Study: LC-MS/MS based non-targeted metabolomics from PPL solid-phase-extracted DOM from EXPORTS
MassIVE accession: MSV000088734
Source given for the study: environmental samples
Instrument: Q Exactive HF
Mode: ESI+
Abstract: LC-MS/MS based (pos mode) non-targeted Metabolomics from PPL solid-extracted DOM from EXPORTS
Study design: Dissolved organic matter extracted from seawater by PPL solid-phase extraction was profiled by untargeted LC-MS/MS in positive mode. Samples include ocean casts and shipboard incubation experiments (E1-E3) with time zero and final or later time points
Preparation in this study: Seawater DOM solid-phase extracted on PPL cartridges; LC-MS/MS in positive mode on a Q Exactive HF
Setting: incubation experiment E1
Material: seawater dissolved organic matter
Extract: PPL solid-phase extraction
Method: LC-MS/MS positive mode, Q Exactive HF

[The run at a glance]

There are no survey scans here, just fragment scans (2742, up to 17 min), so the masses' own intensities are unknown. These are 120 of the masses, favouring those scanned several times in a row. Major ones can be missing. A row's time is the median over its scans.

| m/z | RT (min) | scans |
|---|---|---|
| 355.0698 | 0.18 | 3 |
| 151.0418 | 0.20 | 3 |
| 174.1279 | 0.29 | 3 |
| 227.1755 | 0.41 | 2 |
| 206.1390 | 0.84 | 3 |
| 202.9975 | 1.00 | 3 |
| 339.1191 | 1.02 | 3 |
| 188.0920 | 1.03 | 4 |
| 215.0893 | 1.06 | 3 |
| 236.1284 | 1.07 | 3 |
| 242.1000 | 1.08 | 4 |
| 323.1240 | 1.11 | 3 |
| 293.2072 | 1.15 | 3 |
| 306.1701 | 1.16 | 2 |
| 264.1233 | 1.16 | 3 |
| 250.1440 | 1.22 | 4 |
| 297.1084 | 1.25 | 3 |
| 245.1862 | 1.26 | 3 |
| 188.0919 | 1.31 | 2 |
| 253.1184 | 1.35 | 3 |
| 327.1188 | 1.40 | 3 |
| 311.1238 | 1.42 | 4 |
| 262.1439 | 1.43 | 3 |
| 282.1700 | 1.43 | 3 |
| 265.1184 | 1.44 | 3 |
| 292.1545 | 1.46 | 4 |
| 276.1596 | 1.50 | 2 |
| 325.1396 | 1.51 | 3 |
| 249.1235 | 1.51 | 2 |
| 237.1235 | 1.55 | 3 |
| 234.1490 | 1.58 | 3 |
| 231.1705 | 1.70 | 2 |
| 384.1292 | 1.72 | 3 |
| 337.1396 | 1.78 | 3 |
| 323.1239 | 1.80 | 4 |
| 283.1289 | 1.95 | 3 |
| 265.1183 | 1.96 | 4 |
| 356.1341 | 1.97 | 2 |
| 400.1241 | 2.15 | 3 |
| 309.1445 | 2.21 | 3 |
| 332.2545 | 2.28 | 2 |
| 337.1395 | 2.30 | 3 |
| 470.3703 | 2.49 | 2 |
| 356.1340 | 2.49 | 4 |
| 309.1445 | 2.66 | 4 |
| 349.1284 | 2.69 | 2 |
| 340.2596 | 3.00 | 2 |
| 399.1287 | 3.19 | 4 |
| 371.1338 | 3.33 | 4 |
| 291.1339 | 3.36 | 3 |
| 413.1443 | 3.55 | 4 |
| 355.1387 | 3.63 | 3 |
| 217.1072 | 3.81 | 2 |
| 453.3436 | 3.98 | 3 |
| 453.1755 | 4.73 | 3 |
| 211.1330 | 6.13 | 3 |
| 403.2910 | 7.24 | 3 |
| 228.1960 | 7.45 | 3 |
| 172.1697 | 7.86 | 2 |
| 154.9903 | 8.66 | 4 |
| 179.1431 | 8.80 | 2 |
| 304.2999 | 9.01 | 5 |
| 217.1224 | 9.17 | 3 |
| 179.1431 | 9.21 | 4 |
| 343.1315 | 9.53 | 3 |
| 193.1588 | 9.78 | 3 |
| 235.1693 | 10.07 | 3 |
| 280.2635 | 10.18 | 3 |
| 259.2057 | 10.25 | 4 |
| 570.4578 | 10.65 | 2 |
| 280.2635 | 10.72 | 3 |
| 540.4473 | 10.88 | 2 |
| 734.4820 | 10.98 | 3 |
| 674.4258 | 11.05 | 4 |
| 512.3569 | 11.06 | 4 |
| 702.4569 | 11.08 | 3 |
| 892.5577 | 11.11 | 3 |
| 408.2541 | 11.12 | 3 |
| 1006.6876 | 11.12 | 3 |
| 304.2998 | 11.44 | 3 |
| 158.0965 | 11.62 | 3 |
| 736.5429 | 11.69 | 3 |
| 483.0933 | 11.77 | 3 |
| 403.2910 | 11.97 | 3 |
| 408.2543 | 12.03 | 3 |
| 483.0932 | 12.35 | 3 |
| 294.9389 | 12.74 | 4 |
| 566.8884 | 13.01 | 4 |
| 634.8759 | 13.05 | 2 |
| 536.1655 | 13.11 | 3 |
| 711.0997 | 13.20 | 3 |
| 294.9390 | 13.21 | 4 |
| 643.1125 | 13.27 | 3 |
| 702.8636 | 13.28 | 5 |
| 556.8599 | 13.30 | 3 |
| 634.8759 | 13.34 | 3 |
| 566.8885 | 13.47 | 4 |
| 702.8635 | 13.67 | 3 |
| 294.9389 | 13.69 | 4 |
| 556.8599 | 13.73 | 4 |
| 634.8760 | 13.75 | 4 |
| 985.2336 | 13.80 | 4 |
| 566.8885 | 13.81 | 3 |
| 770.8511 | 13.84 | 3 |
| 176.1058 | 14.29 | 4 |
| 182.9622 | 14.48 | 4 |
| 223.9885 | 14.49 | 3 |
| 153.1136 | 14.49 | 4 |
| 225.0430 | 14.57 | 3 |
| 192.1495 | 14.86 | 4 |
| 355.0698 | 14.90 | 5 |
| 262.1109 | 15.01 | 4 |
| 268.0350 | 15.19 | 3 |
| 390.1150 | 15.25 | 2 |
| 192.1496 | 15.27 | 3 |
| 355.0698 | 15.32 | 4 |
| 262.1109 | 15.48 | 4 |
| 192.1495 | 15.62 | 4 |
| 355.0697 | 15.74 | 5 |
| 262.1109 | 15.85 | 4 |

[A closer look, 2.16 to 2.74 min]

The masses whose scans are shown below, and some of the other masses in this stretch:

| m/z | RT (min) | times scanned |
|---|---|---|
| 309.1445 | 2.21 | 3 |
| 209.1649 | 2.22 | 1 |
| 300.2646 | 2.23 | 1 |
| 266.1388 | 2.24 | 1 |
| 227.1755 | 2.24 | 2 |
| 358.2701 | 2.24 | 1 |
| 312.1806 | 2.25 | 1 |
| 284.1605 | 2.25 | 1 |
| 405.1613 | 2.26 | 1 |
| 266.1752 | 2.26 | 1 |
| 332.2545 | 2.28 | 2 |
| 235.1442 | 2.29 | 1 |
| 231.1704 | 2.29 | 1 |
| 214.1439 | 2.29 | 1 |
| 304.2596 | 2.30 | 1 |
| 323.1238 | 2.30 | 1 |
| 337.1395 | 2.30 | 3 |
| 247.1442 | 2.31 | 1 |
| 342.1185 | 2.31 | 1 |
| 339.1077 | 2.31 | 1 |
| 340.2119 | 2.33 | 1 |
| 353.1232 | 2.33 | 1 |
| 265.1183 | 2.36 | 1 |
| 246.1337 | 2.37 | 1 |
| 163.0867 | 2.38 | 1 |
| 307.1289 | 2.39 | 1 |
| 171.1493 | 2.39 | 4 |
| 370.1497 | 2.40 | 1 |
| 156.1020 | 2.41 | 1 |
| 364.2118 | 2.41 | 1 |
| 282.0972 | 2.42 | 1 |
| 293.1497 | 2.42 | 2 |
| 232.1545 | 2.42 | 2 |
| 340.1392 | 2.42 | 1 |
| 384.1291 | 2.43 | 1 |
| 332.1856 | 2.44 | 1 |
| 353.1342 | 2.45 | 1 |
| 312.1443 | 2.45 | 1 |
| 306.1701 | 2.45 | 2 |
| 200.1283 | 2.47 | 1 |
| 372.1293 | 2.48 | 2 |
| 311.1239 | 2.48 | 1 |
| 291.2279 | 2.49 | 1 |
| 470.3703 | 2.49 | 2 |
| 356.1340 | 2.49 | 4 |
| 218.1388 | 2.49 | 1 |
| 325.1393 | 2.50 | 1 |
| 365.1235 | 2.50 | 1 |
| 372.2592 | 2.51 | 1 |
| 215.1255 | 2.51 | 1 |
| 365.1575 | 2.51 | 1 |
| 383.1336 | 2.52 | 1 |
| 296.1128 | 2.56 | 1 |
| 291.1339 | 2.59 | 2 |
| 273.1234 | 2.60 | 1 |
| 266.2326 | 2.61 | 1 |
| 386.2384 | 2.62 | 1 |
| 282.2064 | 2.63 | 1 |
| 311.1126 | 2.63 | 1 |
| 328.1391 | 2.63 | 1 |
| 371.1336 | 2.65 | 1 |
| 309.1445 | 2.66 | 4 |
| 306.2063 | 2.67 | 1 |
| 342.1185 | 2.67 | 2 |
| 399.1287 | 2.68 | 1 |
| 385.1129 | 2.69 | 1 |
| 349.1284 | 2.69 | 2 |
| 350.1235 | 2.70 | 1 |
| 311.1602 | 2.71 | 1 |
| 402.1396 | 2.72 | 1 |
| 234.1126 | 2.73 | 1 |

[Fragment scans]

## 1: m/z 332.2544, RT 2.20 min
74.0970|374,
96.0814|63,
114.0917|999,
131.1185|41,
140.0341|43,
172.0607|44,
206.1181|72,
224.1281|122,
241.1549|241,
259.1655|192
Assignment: Best ion formula, uncertain: C16H34N3O4+.
Annotated peaks: 259.1655 = C12H23N2O4+ | 172.0607 = C7H10NO4+ | 140.0341 = C6H6NO3+ | 131.1185 = C6H15N2O+ | 114.0917 = C6H12NO+ | 96.0814 = C6H10N+ | 74.0970 = C4H12N+

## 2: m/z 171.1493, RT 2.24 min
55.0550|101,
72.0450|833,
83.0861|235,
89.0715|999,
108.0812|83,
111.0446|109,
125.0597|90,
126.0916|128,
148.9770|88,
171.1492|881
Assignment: Tentatively 3-Cyclohexyl-1,1-dimethylurea, CN(C)C(=O)NC1CCCCC1 (C9H18N2O, [M+H]+).
Annotated peaks: 171.1492 = C9H19N2O+ precursor | 126.0916 = C7H12NO+ | 108.0812 = C7H10N+ | 89.0715 = C3H9N2O+ | 83.0861 = C6H11+ | 72.0450 = C3H6NO+ | 55.0550 = C4H7+
Chance of each structure for C9H18N2O [M+H]+: 0.63 3-Cyclohexyl-1,1-dimethylurea, CN(C)C(=O)NC1CCCCC1 | 0.37 none of these

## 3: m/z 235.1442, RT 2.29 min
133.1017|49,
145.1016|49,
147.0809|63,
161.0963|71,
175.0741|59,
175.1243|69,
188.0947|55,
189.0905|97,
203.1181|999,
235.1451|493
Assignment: The ion is C13H19N2O2+.
Annotated peaks: 235.1451 = C13H19N2O2+ precursor | 203.1181 = C12H15N2O+ | 175.1243 = C11H15N2+ | 161.0963 = C11H13O+ | 147.0809 = C10H11O+ | 145.1016 = C11H13+ | 133.1017 = C10H13+

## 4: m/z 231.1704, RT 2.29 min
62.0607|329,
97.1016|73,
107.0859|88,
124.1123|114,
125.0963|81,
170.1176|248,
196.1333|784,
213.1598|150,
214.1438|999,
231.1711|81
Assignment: The ion is C11H23N2O3+.
Annotated peaks: 231.1711 = C11H23N2O3+ precursor | 214.1438 = C11H20NO3+ | 213.1598 = C11H21N2O2+ | 196.1333 = C11H18NO2+ | 170.1176 = C9H16NO2+ | 125.0963 = C8H13O+ | 124.1123 = C8H14N+ | 107.0859 = C8H11+ | 97.1016 = C7H13+ | 62.0607 = C2H8NO+

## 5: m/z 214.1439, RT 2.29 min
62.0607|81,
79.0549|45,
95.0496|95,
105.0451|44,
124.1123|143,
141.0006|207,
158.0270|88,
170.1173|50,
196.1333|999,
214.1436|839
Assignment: The ion is C11H20NO3+.
Annotated peaks: 214.1436 = C11H20NO3+ precursor | 196.1333 = C11H18NO2+ | 170.1173 = C9H16NO2+ | 124.1123 = C8H14N+ | 95.0496 = C6H7O+ | 79.0549 = C6H7+ | 62.0607 = C2H8NO+

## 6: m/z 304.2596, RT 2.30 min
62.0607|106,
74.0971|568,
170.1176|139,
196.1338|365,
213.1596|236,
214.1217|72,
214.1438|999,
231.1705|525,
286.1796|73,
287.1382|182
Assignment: Low-mass fragments fit 74.0971 C4H12N+, 62.0607 C2H8NO+.

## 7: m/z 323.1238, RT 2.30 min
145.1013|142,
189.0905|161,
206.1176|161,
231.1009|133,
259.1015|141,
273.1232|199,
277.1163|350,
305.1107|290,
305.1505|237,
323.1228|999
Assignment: Best ion formula, uncertain: C15H19N2O6+. A better scan would help confirm this.
Annotated peaks: 323.1228 = C15H19N2O6+ precursor | 206.1176 = C12H16NO2+ | 145.1013 = C11H13+

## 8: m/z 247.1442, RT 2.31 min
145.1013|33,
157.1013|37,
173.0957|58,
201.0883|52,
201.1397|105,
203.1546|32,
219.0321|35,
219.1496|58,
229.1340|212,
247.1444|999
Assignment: The ion is C14H19N2O2+.
Annotated peaks: 247.1444 = C14H19N2O2+ precursor | 229.1340 = C14H17N2O+ | 219.1496 = C13H19N2O+ | 203.1546 = C13H19N2+ | 201.1397 = C13H17N2+ | 173.0957 = C12H13O+ | 157.1013 = C12H13+ | 145.1013 = C11H13+

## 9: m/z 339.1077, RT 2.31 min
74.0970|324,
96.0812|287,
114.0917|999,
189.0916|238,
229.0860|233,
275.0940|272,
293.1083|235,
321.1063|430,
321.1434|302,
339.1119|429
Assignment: The ion is C16H19O8+. A better scan would help confirm this.

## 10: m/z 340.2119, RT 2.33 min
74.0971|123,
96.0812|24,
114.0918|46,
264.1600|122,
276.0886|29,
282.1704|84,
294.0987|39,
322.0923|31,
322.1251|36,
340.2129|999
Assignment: Best ion formula, uncertain: C18H30NO5+.
Annotated peaks: 340.2129 = C18H30NO5+ precursor | 282.1704 = C15H24NO4+ | 264.1600 = C15H22NO3+ | 114.0918 = C6H12NO+ | 96.0812 = C6H10N+ | 74.0971 = C4H12N+

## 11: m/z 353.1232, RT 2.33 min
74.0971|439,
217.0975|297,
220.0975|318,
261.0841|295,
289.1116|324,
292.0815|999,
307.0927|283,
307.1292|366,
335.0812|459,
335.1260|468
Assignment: Low-mass fragments fit 74.0971 C4H12N+.

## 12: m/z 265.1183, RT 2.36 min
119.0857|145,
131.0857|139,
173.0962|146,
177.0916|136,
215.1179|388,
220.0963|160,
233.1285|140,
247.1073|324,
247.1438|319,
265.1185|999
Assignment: The ion is C13H17N2O4+.
Annotated peaks: 265.1185 = C13H17N2O4+ precursor | 177.0916 = C11H13O2+ | 173.0962 = C12H13O+ | 131.0857 = C10H11+ | 119.0857 = C9H11+

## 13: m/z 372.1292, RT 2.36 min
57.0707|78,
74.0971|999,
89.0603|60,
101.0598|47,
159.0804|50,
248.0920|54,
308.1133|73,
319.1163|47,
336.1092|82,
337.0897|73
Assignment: C16H22NO9+; most likely C16H21NO9 as [M+H]+. No structure assigned.
Annotated peaks: 336.1092 = C16H18NO7+ | 308.1133 = C15H18NO6+ | 248.0920 = C13H14NO4+ | 159.0804 = C11H11O+ | 101.0598 = C5H9O2+ | 89.0603 = C4H9O2+ | 74.0971 = C4H12N+ | 57.0707 = C4H9+

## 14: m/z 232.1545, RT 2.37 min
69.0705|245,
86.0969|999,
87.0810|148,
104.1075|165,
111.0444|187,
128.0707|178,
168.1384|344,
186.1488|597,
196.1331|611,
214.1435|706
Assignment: The ion is C11H22NO4+.
Annotated peaks: 214.1435 = C11H20NO3+ | 196.1331 = C11H18NO2+ | 186.1488 = C10H20NO2+ | 168.1384 = C10H18NO+ | 128.0707 = C6H10NO2+ | 111.0444 = C6H7O2+ | 104.1075 = C5H14NO+ | 87.0810 = C5H11O+ | 86.0969 = C5H12N+ | 69.0705 = C5H9+

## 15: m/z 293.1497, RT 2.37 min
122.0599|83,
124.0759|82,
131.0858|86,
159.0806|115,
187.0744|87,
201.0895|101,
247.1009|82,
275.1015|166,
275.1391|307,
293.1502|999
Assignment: C15H21N2O4+; most likely C15H20N2O4 as [M+H]+. No structure assigned. A better scan would help confirm this.
Annotated peaks: 293.1502 = C15H21N2O4+ precursor | 275.1391 = C15H19N2O3+ | 159.0806 = C11H11O+ | 131.0858 = C10H11+ | 124.0759 = C7H10NO+ | 122.0599 = C7H8NO+

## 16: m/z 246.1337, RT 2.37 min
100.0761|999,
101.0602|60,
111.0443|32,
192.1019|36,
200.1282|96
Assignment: C11H20NO5+; most likely C11H19NO5 as [M+H]+. No structure assigned.
Annotated peaks: 200.1282 = C10H18NO3+ | 101.0602 = C5H9O2+ | 100.0761 = C5H10NO+
Chance of each structure for C11H19NO5 [M+H]+: 0.15 O=C(O)CCCCNC(=O)CCCCC(=O)O (in silico) | 0.03 6-[(3-hydroxyoxolan-3-yl)methylamino]-6-oxohexanoic acid, O=C(O)CCCCC(=O)NCC1(O)CCOC1 | 0.82 none of these

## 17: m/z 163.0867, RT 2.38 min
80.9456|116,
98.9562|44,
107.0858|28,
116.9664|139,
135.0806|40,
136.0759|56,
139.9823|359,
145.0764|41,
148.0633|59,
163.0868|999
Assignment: Best ion formula, uncertain: C9H11N2O+.

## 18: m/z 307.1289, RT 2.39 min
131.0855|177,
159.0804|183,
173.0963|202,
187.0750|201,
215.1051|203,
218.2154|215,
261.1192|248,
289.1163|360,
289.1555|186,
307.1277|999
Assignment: Low-mass fragments fit 131.0855 C10H11+.

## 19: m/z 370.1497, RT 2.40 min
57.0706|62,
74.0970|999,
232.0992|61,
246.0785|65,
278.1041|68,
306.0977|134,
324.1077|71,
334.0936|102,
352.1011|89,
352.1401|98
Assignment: Best ion formula, uncertain: C17H24NO8+.
Annotated peaks: 352.1401 = C17H22NO7+ | 306.0977 = C15H16NO6+ | 278.1041 = C14H16NO5+ | 74.0970 = C4H12N+ | 57.0706 = C4H9+

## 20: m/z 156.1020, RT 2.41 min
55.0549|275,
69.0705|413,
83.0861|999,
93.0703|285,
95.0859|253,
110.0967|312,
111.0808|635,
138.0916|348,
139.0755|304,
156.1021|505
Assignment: The ion is C8H14NO2+.
Annotated peaks: 156.1021 = C8H14NO2+ precursor | 139.0755 = C8H11O2+ | 138.0916 = C8H12NO+ | 111.0808 = C7H11O+ | 110.0967 = C7H12N+ | 95.0859 = C7H11+ | 93.0703 = C7H9+ | 83.0861 = C6H11+ | 69.0705 = C5H9+ | 55.0549 = C4H7+

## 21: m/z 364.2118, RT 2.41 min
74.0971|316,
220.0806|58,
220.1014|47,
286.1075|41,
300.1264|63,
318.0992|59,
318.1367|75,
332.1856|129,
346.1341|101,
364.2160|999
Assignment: Mass differences fit CH4O to 332.1856. Low-mass fragments fit 74.0971 C4H12N+.

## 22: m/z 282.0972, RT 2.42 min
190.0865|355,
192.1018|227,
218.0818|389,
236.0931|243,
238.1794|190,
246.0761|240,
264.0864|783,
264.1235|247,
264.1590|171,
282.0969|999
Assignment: C13H16NO6+; most likely C13H15NO6 as [M+H]+. No structure assigned.
Annotated peaks: 282.0969 = C13H16NO6+ precursor | 246.0761 = C13H12NO4+ | 236.0931 = C12H14NO4+ | 218.0818 = C12H12NO3+ | 192.1018 = C11H14NO2+ | 190.0865 = C11H12NO2+

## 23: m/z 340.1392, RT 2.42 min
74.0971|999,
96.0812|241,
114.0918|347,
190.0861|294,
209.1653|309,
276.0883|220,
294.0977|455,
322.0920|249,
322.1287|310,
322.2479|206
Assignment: C16H22NO7+; most likely C16H21NO7 as [M+H]+. No structure assigned.
Annotated peaks: 322.1287 = C16H20NO6+ | 294.0977 = C14H16NO6+ | 276.0883 = C14H14NO5+ | 190.0861 = C11H12NO2+ | 114.0918 = C6H12NO+ | 96.0812 = C6H10N+ | 74.0971 = C4H12N+

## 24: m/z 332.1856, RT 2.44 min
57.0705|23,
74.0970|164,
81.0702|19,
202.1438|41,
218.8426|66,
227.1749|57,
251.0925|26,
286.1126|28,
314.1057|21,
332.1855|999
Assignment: Best ion formula, uncertain: C19H26NO4+.
Annotated peaks: 332.1855 = C19H26NO4+ precursor | 202.1438 = C10H20NO3+ | 81.0702 = C6H9+ | 74.0970 = C4H12N+ | 57.0705 = C4H9+

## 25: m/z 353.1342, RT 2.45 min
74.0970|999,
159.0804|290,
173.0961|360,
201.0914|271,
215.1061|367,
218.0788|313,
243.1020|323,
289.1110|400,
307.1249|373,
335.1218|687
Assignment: Low-mass fragments fit 173.0961 C12H13O+, 74.0970 C4H12N+.

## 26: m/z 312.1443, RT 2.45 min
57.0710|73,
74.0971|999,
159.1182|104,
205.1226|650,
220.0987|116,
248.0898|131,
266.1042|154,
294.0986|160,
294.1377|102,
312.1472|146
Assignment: The ion is C15H22NO6+.
Annotated peaks: 312.1472 = C15H22NO6+ precursor | 205.1226 = C13H17O2+ | 159.1182 = C12H15+ | 74.0971 = C4H12N+ | 57.0710 = C4H9+
Chance of each structure for C15H21NO6 [M+H]+: 0.09 Domoic acid, CC(=CC=CC(C)C(=O)O)C1CNC(C(=O)O)C1CC(=O)O | 0.06 CC(C)CC(NC(Cc1ccc(O)c(O)c1)C(=O)O)C(=O)O | 0.03 O=C(O)CC(C(=O)O)N(C(=O)C1CCCCC1)C(=O)C1CC1 (in silico) | 0.82 none of these

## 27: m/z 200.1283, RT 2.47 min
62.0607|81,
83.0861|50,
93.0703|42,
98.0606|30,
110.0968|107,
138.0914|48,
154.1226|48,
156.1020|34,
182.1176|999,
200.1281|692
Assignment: The ion is C10H18NO3+.
Annotated peaks: 200.1281 = C10H18NO3+ precursor | 182.1176 = C10H16NO2+ | 154.1226 = C9H16NO+ | 138.0914 = C8H12NO+ | 110.0968 = C7H12N+ | 93.0703 = C7H9+ | 83.0861 = C6H11+ | 62.0607 = C2H8NO+

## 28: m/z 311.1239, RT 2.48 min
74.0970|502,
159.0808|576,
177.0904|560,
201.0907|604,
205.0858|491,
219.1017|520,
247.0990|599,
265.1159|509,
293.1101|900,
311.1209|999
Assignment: C14H19N2O6+; most likely C14H18N2O6 as [M+H]+. No structure assigned. A better scan would help confirm this.
Annotated peaks: 219.1017 = C13H15O3+ | 205.0858 = C12H13O3+ | 201.0907 = C13H13O2+ | 159.0808 = C11H11O+ | 74.0970 = C4H12N+

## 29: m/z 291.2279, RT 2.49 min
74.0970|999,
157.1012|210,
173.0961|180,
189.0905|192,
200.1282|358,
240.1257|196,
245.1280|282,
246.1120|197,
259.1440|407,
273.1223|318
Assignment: Low-mass fragments fit 74.0970 C4H12N+.

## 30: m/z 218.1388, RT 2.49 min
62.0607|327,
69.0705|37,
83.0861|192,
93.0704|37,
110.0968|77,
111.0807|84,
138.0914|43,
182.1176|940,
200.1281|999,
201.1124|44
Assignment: The ion is C10H20NO4+.
Annotated peaks: 201.1124 = C10H17O4+ | 200.1281 = C10H18NO3+ | 182.1176 = C10H16NO2+ | 138.0914 = C8H12NO+ | 111.0807 = C7H11O+ | 110.0968 = C7H12N+ | 83.0861 = C6H11+ | 62.0607 = C2H8NO+

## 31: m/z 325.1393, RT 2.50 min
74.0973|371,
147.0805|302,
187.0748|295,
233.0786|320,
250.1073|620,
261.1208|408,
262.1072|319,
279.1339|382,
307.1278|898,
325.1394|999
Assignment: The ion is C15H21N2O6+.
Annotated peaks: 325.1394 = C15H21N2O6+ precursor | 279.1339 = C14H19N2O4+ | 262.1072 = C14H16NO4+ | 250.1073 = C13H16NO4+ | 147.0805 = C10H11O+ | 74.0973 = C4H12N+

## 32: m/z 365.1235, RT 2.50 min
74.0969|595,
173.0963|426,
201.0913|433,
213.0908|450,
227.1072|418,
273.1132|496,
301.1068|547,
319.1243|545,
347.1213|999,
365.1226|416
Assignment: Best ion formula, uncertain: C18H21O8+.
Annotated peaks: 365.1226 = C18H21O8+ precursor | 273.1132 = C16H17O4+ | 227.1072 = C15H15O2+ | 213.0908 = C14H13O2+ | 201.0913 = C13H13O2+ | 173.0963 = C12H13O+

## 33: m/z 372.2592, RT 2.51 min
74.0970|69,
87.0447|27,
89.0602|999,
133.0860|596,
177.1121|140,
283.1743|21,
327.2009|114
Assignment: C16H38NO8+; most likely C16H34O8 as [M+NH4]+. No structure assigned. Likely class: Organooxygen compounds.
Annotated peaks: 177.1121 = C8H17O4+ | 133.0860 = C6H13O3+ | 89.0602 = C4H9O2+

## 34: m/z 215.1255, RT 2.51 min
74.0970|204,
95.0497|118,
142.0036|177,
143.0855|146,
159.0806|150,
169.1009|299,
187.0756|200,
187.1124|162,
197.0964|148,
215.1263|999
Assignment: The ion is C9H20NaO4+. This ion alone may not settle the call. Some main peaks are unassigned, so the spectrum may be mixed.

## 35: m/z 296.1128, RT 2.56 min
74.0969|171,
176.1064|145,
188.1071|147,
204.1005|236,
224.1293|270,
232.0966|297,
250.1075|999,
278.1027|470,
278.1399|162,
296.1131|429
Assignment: The ion is C14H18NO6+.
Annotated peaks: 296.1131 = C14H18NO6+ precursor | 278.1027 = C14H16NO5+ | 250.1075 = C13H16NO4+ | 232.0966 = C13H14NO3+ | 224.1293 = C12H18NO3+ | 188.1071 = C12H14NO+ | 74.0969 = C4H12N+

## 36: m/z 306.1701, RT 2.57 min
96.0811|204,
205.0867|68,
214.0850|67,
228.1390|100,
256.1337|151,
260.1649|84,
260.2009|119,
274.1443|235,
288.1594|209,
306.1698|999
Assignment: C17H24NO4+; most likely C17H23NO4 as [M+H]+. No structure assigned.
Annotated peaks: 306.1698 = C17H24NO4+ precursor | 288.1594 = C17H22NO3+ | 274.1443 = C16H20NO3+ | 260.1649 = C16H22NO2+ | 256.1337 = C16H18NO2+ | 228.1390 = C15H18NO+ | 205.0867 = C12H13O3+ | 96.0811 = C6H10N+

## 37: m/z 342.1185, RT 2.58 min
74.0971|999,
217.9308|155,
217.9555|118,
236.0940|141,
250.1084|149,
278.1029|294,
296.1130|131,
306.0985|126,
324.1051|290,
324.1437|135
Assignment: The ion is C15H20NO8+.
Annotated peaks: 306.0985 = C15H16NO6+ | 296.1130 = C14H18NO6+ | 278.1029 = C14H16NO5+ | 250.1084 = C13H16NO4+ | 74.0971 = C4H12N+

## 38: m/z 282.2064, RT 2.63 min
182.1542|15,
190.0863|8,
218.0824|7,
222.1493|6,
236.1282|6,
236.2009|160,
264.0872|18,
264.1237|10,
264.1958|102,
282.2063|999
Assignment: The ion is C16H28NO3+.
Annotated peaks: 282.2063 = C16H28NO3+ precursor | 264.1958 = C16H26NO2+ | 236.2009 = C15H26NO+ | 182.1542 = C11H20NO+

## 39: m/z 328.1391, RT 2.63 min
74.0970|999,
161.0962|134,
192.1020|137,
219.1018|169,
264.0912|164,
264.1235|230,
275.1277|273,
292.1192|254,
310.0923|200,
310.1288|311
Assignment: C15H22NO7+; most likely C15H21NO7 as [M+H]+. No structure assigned.
Annotated peaks: 310.1288 = C15H20NO6+ | 292.1192 = C15H18NO5+ | 264.1235 = C14H18NO4+ | 219.1018 = C13H15O3+ | 192.1020 = C11H14NO2+ | 161.0962 = C11H13O+ | 74.0970 = C4H12N+
Chance of each structure for C15H21NO7 [M+H]+: 0.38 Sesbanimide A, C=C1COC(O)(C2OCOC(C3CC(=O)NC(=O)C3)C2O)C1C | 0.09 Sesbanimide D, C=C(CO)C(C)C(=O)C1OCOC(C2CC(=O)NC(=O)C2)C1O | 0.09 C=C1CC(C)C(O)(C2OCOC(C3CC(=O)N=C(O)C3)C2O)O1 | 0.08 CC(=CC1OC(=O)C(C)C1O)C1CNC(C(=O)O)C1CC(=O)O | 0.36 none of these

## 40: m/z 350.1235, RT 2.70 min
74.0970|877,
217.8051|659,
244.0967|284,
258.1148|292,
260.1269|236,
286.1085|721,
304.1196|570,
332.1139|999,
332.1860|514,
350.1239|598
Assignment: The ion is C17H20NO7+.
Annotated peaks: 350.1239 = C17H20NO7+ precursor | 332.1139 = C17H18NO6+ | 304.1196 = C16H18NO5+ | 286.1085 = C16H16NO4+ | 244.0967 = C14H14NO3+ | 74.0970 = C4H12N+

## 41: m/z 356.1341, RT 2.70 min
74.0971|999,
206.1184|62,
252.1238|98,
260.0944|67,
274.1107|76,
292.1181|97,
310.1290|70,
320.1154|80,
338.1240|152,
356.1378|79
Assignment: The ion is C16H22NO8+.
Annotated peaks: 356.1378 = C16H22NO8+ precursor | 338.1240 = C16H20NO7+ | 310.1290 = C15H20NO6+ | 292.1181 = C15H18NO5+ | 252.1238 = C13H18NO4+ | 206.1184 = C12H16NO2+ | 74.0971 = C4H12N+

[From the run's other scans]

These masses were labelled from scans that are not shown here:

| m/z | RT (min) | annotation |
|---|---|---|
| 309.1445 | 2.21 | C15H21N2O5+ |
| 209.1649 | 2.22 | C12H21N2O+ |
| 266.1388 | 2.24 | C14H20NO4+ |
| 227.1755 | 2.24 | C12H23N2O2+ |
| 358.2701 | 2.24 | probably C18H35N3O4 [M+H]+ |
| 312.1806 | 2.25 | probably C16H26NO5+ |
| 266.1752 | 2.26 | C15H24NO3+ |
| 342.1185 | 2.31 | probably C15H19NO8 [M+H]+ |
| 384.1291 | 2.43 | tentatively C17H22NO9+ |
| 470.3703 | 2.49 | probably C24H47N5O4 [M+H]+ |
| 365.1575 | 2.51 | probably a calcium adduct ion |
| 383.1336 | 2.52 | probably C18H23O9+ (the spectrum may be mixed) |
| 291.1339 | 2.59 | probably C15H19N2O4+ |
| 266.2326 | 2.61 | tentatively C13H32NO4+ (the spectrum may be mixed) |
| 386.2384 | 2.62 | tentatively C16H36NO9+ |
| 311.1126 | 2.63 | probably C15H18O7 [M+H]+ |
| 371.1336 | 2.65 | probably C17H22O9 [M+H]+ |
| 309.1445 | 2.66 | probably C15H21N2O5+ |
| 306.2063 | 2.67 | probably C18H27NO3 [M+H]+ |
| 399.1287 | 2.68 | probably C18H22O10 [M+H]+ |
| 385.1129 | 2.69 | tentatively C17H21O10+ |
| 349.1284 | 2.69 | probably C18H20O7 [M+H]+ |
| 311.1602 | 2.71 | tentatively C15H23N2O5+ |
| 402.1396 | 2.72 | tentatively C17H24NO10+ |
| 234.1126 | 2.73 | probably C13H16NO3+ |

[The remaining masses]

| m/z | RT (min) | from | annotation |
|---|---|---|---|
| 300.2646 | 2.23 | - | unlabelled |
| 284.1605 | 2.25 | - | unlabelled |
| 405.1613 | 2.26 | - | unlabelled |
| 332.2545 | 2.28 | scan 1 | tentatively C16H34N3O4+ |
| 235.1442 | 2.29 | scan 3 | C13H19N2O2+ |
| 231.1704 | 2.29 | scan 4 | C11H23N2O3+ |
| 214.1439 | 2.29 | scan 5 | C11H20NO3+ |
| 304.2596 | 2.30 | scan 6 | unlabelled |
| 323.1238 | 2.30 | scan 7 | tentatively C15H19N2O6+ |
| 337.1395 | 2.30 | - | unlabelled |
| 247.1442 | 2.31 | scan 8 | C14H19N2O2+ |
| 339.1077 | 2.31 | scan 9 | probably C16H19O8+ |
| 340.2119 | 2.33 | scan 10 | tentatively C18H30NO5+ |
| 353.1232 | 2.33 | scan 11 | unlabelled |
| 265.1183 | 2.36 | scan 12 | C13H17N2O4+ |
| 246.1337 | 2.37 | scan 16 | probably C11H19NO5 [M+H]+ |
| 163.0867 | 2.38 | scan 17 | tentatively C9H11N2O+ |
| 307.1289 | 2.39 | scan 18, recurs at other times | unlabelled (perhaps background, or a peak's tail) |
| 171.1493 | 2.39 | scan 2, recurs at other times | tentatively 3-Cyclohexyl-1,1-dimethylurea, C9H18N2O [M+H]+ (perhaps background, or a peak's tail) |
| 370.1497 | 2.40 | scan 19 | tentatively C17H24NO8+ |
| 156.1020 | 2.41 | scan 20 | C8H14NO2+ |
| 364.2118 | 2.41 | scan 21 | unlabelled |
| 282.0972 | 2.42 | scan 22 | probably C13H15NO6 [M+H]+ |
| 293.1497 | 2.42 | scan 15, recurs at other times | probably C15H20N2O4 [M+H]+ (perhaps background, or a peak's tail) |
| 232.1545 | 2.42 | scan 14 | C11H22NO4+ |
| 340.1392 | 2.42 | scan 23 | probably C16H21NO7 [M+H]+ |
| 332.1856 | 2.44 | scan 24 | tentatively C19H26NO4+ |
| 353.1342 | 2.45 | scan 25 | unlabelled |
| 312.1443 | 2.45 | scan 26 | C15H22NO6+ |
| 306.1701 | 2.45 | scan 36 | probably C17H23NO4 [M+H]+ |
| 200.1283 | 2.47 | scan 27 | C10H18NO3+ |
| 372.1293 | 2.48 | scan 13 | probably C16H21NO9 [M+H]+ |
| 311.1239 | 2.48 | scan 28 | probably C14H18N2O6 [M+H]+ |
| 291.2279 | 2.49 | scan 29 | unlabelled |
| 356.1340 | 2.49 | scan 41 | C16H22NO8+ |
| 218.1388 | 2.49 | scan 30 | C10H20NO4+ |
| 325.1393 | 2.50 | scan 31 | C15H21N2O6+ |
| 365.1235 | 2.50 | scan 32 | tentatively C18H21O8+ |
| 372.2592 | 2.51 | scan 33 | probably C16H34O8 [M+NH4]+, in a PEG-type series, so probably a contaminant |
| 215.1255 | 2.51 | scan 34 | probably C9H20NaO4+ (the spectrum may be mixed) |
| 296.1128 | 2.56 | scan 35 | C14H18NO6+ |
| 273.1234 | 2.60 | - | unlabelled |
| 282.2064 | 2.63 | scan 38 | C16H28NO3+ |
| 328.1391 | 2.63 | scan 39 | probably C15H21NO7 [M+H]+ |
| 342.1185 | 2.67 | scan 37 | C15H20NO8+ |
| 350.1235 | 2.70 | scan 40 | C17H20NO7+ |